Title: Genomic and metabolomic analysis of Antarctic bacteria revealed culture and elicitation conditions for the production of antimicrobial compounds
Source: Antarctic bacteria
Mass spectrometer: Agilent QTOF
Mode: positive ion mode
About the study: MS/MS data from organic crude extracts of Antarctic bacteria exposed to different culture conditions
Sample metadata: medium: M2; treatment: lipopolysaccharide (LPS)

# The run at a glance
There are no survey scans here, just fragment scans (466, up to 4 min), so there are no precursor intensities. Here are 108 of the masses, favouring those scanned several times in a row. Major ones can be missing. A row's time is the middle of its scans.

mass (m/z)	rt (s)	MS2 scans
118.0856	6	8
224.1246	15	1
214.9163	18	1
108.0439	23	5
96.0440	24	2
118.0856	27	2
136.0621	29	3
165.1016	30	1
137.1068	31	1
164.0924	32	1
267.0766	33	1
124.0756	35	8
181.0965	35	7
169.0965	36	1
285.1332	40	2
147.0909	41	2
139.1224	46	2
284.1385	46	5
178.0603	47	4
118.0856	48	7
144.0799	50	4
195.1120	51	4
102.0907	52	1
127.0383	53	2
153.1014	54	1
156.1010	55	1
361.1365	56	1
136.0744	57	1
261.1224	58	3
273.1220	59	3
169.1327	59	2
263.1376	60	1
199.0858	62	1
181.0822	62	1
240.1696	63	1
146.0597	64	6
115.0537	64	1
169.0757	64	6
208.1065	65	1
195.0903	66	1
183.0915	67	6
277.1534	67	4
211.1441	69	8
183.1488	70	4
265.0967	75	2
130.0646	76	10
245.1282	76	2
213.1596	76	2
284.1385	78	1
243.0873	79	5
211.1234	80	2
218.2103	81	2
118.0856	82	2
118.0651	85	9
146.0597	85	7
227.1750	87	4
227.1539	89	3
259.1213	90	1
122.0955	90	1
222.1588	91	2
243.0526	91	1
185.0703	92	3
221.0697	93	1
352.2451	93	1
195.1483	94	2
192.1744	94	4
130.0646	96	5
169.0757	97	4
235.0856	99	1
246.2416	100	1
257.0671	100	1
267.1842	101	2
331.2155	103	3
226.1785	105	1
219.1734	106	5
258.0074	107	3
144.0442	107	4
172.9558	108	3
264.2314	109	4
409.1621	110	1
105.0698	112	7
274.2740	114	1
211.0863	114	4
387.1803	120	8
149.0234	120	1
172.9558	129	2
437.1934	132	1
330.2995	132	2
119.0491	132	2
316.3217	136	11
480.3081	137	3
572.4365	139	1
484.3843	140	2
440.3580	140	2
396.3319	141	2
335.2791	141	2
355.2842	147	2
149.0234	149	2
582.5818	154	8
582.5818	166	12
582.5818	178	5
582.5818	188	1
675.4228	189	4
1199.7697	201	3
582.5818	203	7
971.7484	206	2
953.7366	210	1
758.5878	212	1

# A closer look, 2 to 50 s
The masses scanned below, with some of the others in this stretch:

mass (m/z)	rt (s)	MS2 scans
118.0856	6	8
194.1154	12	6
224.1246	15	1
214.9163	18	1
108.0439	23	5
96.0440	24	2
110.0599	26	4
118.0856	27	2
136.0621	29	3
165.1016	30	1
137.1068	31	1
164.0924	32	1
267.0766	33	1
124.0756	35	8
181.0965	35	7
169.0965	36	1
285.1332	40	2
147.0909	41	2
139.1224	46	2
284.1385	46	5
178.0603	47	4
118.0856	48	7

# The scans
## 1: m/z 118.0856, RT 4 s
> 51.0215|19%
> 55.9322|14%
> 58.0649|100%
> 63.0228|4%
The ion is C5H12NO2+. Confidence 0.99.
Peak assignments: 58.0649: C3H8N+ (loss of C2H4O2); 51.0215: C4H3+

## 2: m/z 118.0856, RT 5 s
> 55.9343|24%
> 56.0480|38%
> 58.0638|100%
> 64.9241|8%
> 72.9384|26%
The ion is C5H12NO2+. Confidence 1.00.
Peak assignments: 58.0638: C3H8N+ (loss of C2H4O2); 56.0480: C3H6N+ (loss of C2H6O2)

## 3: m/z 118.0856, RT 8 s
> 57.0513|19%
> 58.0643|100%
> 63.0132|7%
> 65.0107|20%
The ion is C5H12NO2+. Confidence 0.99.
Peak assignments: 58.0643: C3H8N+ (loss of C2H4O2)

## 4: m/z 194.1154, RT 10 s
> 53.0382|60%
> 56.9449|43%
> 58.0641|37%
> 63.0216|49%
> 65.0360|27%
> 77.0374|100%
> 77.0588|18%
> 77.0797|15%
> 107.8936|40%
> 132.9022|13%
Likely formula C11H15NO2 ([M+H]+, ion C11H16NO2+). Confidence 0.85.
Peak assignments: 77.0588: C3H9O2+; 77.0374: C6H5+; 63.0216: C5H3+; 58.0641: C3H8N+; 53.0382: C4H5+
Ranked candidates for C11H15NO2 [M+H]+: 3,4-Methylenedioxy-N-methylamphetamine (MDMA), CNC(C)Cc1ccc2c(c1)OCO2 15%; tert-butyl N-phenylcarbamate, CC(C)(C)OC(=O)Nc1ccccc1 3%; none of these 82%

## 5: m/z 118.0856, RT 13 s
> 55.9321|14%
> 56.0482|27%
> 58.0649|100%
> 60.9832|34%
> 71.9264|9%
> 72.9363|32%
The ion is C5H12NO2+. This scan alone may not settle the call. Confidence 0.94.
Peak assignments: 58.0649: C3H8N+ (loss of C2H4O2); 56.0482: C3H6N+ (loss of C2H6O2)

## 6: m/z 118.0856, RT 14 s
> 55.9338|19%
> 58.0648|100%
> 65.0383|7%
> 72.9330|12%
The ion is C5H12NO2+. Confidence 0.99.
Peak assignments: 65.0383: C5H5+ (loss of 2 H2O + NH3); 58.0648: C3H8N+ (loss of C2H4O2)

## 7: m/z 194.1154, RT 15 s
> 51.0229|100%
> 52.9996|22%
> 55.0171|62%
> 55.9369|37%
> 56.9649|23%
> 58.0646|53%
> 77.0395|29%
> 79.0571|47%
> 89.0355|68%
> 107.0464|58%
Likely formula C11H15NO2 ([M+H]+, ion C11H16NO2+). Some main peaks are unassigned, so the spectrum may be mixed.

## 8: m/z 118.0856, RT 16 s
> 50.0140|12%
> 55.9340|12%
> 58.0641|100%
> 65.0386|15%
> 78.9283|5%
The ion is C5H12NO2+. Confidence 0.98.
Peak assignments: 65.0386: C5H5+ (loss of 2 H2O + NH3); 58.0641: C3H8N+ (loss of C2H4O2)

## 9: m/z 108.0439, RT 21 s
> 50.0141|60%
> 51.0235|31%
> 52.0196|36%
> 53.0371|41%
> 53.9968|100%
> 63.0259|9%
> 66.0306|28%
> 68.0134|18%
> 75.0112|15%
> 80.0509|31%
The ion is C6H6NO+. Confidence 0.94.
Peak assignments: 68.0134: C3H2NO+ (loss of C3H4); 53.9968: C2NO+ (loss of C4H6); 53.0371: C4H5+ (loss of C2HNO); 52.0196: C3H2N+ (loss of C3H4O); 51.0235: C4H3+ (loss of C2H3NO)

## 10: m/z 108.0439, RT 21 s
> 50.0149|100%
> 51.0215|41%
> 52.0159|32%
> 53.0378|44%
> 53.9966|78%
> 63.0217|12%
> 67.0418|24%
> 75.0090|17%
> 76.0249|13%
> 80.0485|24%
The ion is C6H6NO+. Confidence 0.96.
Peak assignments: 80.0485: C5H6N+ (loss of CO); 63.0217: C5H3+ (loss of CH3NO); 53.9966: C2NO+ (loss of C4H6); 53.0378: C4H5+ (loss of C2HNO); 51.0215: C4H3+ (loss of C2H3NO)

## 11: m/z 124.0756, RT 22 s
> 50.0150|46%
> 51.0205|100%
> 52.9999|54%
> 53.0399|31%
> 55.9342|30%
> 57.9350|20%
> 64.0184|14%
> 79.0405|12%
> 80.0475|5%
The ion is C7H10NO+. This scan alone may not settle the call. Some main peaks are unassigned, so the spectrum may be mixed.

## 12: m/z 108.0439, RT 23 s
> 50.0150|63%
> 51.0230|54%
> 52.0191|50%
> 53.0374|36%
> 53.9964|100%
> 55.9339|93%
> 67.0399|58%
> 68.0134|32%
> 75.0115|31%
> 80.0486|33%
Likely formula C6H5NO ([M+H]+, ion C6H6NO+). Confidence 0.88.
Peak assignments: 80.0486: C5H6N+ (loss of CO); 68.0134: C3H2NO+ (loss of C3H4); 53.9964: C2NO+ (loss of C4H6); 53.0374: C4H5+ (loss of C2HNO); 52.0191: C3H2N+ (loss of C3H4O); 51.0230: C4H3+ (loss of C2H3NO)

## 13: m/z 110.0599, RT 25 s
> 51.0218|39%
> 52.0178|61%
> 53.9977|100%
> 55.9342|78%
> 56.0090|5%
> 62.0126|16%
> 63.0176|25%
Likely formula C6H7NO ([M+H]+, ion C6H8NO+). Confidence 0.93.
Peak assignments: 53.9977: C2NO+ (loss of C4H8); 52.0178: C3H2N+ (loss of C3H6O); 51.0218: C4H3+ (loss of C2H5NO)

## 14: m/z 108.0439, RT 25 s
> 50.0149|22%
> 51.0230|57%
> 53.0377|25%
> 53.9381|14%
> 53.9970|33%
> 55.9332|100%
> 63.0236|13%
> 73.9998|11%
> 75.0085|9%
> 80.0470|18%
Likely formula C6H5NO ([M+H]+, ion C6H6NO+). Confidence 0.88.
Peak assignments: 63.0236: C5H3+ (loss of CH3NO); 53.9970: C2NO+ (loss of C4H6); 53.0377: C4H5+ (loss of C2HNO); 51.0230: C4H3+ (loss of C2H3NO)

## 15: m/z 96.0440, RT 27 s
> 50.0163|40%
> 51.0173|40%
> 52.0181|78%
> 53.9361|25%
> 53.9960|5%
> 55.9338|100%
Best ion formula, uncertain: C5H6NO+. Some main peaks are unassigned, so the spectrum may be mixed.

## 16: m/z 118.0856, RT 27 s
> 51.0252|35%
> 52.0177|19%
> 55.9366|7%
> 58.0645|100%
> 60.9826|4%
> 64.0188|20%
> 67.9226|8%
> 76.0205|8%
The ion is C5H12NO2+. Confidence 0.96.
Peak assignments: 58.0645: C3H8N+ (loss of C2H4O2); 52.0177: C3H2N+

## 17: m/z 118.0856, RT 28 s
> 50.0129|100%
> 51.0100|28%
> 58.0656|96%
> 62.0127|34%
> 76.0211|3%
The ion is C5H12NO2+. Some main peaks are unassigned, so the spectrum may be mixed.

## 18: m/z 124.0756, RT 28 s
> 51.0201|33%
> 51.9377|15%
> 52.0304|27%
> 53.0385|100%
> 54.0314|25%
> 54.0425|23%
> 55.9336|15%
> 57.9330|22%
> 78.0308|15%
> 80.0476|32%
Likely formula C7H9NO ([M+H]+, ion C7H10NO+). This scan alone may not settle the call. Confidence 0.89.
Peak assignments: 80.0476: C5H6N+ (loss of C2H4O); 53.0385: C4H5+ (loss of C3H5NO)

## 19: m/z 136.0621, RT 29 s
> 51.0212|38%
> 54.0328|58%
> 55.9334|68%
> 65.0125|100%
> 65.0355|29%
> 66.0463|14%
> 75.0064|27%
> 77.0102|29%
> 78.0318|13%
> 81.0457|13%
Best ion formula, uncertain: C5H6N5+. Confidence 0.73.
Peak assignments: 81.0457: C4H5N2+ (loss of CHN3); 65.0125: C3HN2+ (loss of C2H5N3); 54.0328: C3H4N+ (loss of C2H2N4)

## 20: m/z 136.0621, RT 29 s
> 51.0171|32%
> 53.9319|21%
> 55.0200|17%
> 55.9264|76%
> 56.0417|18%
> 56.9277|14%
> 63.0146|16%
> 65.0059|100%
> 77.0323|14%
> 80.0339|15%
Best ion formula, uncertain: C5H6N5+. Some main peaks are unassigned, so the spectrum may be mixed.

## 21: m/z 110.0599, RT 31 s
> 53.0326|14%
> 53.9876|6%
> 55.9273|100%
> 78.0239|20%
The ion is C6H8NO+. This scan alone may not settle the call. Some main peaks are unassigned, so the spectrum may be mixed.

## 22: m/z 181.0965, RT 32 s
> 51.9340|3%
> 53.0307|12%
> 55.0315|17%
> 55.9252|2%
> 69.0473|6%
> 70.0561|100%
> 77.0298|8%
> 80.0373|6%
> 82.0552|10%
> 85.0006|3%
Best ion formula, uncertain: C9H13N2O2+. This scan alone may not settle the call. Some main peaks are unassigned, so the spectrum may be mixed.

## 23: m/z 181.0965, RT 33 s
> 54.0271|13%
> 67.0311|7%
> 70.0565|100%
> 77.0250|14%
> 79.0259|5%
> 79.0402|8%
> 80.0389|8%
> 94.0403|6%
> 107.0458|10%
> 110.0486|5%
Best ion formula, uncertain: C9H13N2O2+. This scan alone may not settle the call. Some main peaks are unassigned, so the spectrum may be mixed.

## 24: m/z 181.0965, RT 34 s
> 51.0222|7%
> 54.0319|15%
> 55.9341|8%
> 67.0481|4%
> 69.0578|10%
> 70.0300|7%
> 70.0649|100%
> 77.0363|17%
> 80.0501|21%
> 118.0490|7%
The ion is C9H13N2O2+. Confidence 1.00.
Peak assignments: 80.0501: C5H6N+; 70.0649: C4H8N+; 70.0300: C3H4NO+; 51.0222: C4H3+

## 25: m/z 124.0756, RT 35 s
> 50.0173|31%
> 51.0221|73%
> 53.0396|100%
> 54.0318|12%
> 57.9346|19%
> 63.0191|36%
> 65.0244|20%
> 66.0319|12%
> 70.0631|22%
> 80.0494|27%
Likely formula C7H9NO ([M+H]+, ion C7H10NO+). Confidence 0.94. Class: Pyridines and derivatives.
Peak assignments: 80.0494: C5H6N+ (loss of C2H4O); 53.0396: C4H5+ (loss of C3H5NO); 51.0221: C4H3+ (loss of C3H7NO)

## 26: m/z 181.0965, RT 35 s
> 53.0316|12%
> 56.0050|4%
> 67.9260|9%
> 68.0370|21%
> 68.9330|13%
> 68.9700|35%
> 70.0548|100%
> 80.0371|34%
Best ion formula, uncertain: C9H13N2O2+. This scan alone may not settle the call. Some main peaks are unassigned, so the spectrum may be mixed.

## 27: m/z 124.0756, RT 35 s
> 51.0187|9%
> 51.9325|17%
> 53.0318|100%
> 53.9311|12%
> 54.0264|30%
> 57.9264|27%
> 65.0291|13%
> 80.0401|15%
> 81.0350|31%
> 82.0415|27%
The ion is C7H10NO+. This scan alone may not settle the call. Some main peaks are unassigned, so the spectrum may be mixed.

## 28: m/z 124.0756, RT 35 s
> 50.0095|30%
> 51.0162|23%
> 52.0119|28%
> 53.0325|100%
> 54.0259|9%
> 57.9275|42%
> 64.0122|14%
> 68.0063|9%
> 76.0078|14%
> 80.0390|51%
The ion is C7H10NO+. Some main peaks are unassigned, so the spectrum may be mixed.

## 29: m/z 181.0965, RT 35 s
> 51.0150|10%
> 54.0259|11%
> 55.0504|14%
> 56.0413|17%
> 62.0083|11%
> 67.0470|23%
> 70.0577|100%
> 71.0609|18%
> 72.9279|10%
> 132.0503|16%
Best ion formula, uncertain: C9H13N2O2+. This scan alone may not settle the call. Some main peaks are unassigned, so the spectrum may be mixed.

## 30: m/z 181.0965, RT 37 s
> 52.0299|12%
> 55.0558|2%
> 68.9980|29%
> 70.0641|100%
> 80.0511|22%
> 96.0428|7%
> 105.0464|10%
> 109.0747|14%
Best ion formula, uncertain: C9H13N2O2+. Confidence 0.74.
Peak assignments: 109.0747: C6H9N2+ (loss of C3H4O2); 96.0428: C5H6NO+ (loss of C4H7NO); 70.0641: C4H8N+; 68.9980: C3HO2+

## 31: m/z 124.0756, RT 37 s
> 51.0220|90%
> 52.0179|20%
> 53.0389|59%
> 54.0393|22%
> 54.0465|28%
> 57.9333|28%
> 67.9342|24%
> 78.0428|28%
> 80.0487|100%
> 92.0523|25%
Likely formula C7H9NO ([M+H]+, ion C7H10NO+). Confidence 0.88.
Peak assignments: 80.0487: C5H6N+ (loss of C2H4O); 53.0389: C4H5+ (loss of C3H5NO); 52.0179: C3H2N+ (loss of C4H8O); 51.0220: C4H3+ (loss of C3H7NO)
Ranked candidates for C7H9NO [M+H]+: 4-amino-2-methylphenol, Cc1cc(N)ccc1O 10%; 5-Amino-2-methylphenol, Cc1ccc(N)cc1O 4%; 2-Amino-4-methylphenol, Cc1ccc(O)c(N)c1 3%; none of these 83%

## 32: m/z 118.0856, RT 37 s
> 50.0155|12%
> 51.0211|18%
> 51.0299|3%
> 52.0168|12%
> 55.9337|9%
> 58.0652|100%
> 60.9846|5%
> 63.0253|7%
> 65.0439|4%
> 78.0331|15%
The ion is C5H12NO2+. Confidence 0.98. Class: Carboxylic acids and derivatives. This scan alone may not settle the call.
Peak assignments: 58.0652: C3H8N+ (loss of C2H4O2); 52.0168: C3H2N+

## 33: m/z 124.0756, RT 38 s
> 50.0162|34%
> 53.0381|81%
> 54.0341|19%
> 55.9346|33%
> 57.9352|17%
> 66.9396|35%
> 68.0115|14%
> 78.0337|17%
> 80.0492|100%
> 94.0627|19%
Likely formula C7H9NO ([M+H]+, ion C7H10NO+). Confidence 0.94.
Peak assignments: 80.0492: C5H6N+ (loss of C2H4O); 78.0337: C5H4N+ (loss of C2H6O); 68.0115: C3H2NO+ (loss of C4H8); 54.0341: C3H4N+ (loss of C4H6O); 53.0381: C4H5+ (loss of C3H5NO)

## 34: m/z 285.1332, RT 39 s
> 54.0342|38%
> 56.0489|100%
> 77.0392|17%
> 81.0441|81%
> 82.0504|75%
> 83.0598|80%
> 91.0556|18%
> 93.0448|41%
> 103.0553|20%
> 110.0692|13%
Formula candidates: C15H17N4O2+, score 0.47. Small ions: 77.0392 C6H5+, 56.0489 C3H6N+, 54.0342 C3H4N+.

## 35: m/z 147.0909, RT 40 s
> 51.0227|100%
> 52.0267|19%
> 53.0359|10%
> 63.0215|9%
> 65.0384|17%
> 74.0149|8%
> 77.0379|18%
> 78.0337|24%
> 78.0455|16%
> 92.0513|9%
Tentatively Dimethylbenzimidazole, Cc1cc2nc[nH]c2cc1C (C9H10N2, [M+H]+). Confidence 0.51.
Peak assignments: 78.0337: C5H4N+ (loss of C4H7N); 77.0379: C6H5+ (loss of C3H6N2); 65.0384: C5H5+ (loss of C4H6N2); 63.0215: C5H3+ (loss of C4H8N2); 51.0227: C4H3+ (loss of C5H8N2)
Ranked candidates for C9H10N2 [M+H]+: Dimethylbenzimidazole, Cc1cc2nc[nH]c2cc1C 51%; 1,3-Dimethylpyrrolo[1,2-a]pyrazine, Cc1cn2cccc2c(C)n1 6%; 3,4-Dimethylpyrrolo[1,2-a]pyrazine, Cc1ncc2cccn2c1C 5%; none of these 38%

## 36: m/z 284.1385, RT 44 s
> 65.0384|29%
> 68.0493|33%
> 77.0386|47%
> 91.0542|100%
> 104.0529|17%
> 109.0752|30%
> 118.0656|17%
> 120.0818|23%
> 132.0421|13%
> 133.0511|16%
Likely formula C16H17N3O2 ([M+H]+, ion C16H18N3O2+). Confidence 0.79.
Peak assignments: 120.0818: C8H10N+; 118.0656: C8H8N+; 109.0752: C6H9N2+; 91.0542: C7H7+; 77.0386: C6H5+; 68.0493: C4H6N+; 65.0384: C5H5+

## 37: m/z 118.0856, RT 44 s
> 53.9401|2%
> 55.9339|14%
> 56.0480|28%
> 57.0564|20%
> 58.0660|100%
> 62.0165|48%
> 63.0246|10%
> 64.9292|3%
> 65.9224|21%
The ion is C5H12NO2+. Confidence 0.92.
Peak assignments: 58.0660: C3H8N+ (loss of C2H4O2); 56.0480: C3H6N+ (loss of C2H6O2)

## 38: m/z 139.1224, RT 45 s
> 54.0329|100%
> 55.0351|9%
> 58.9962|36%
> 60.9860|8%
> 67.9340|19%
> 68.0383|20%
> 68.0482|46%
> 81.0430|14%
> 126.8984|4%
The ion is C8H15N2+. Confidence 0.98.
Peak assignments: 81.0430: C4H5N2+ (loss of C4H10); 68.0482: C4H6N+ (loss of C4H9N); 54.0329: C3H4N+ (loss of C5H11N)

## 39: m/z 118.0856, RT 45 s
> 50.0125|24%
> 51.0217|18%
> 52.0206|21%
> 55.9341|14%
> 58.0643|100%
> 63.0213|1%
Best ion formula, uncertain: C5H12NO2+. Confidence 0.57.
Peak assignments: 58.0643: C3H8N+ (loss of C2H4O2); 51.0217: C4H3+

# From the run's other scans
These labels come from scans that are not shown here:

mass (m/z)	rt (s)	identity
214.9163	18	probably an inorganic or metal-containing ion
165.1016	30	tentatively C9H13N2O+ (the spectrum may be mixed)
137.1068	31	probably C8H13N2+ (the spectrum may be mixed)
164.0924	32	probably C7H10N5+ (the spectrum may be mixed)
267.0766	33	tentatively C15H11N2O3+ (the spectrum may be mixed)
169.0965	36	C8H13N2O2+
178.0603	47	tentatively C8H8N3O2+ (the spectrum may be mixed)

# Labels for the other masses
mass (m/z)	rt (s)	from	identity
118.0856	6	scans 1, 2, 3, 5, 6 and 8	C5H12NO2+
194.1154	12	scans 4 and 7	probably C11H15NO2 [M+H]+
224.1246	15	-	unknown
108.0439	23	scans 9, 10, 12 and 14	probably C6H5NO [M+H]+
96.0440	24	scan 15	tentatively C5H6NO+ (the spectrum may be mixed)
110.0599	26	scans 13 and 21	probably C6H7NO [M+H]+
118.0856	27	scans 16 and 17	C5H12NO2+
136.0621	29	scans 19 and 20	tentatively C5H6N5+
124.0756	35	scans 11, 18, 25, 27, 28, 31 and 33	probably C7H9NO [M+H]+
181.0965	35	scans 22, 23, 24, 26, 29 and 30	tentatively C9H13N2O2+ (the spectrum may be mixed)
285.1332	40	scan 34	unknown
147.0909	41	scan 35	tentatively Dimethylbenzimidazole, C9H10N2 [M+H]+
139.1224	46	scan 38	C8H15N2+
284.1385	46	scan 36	probably C16H17N3O2 [M+H]+
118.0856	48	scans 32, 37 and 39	probably C5H12NO2+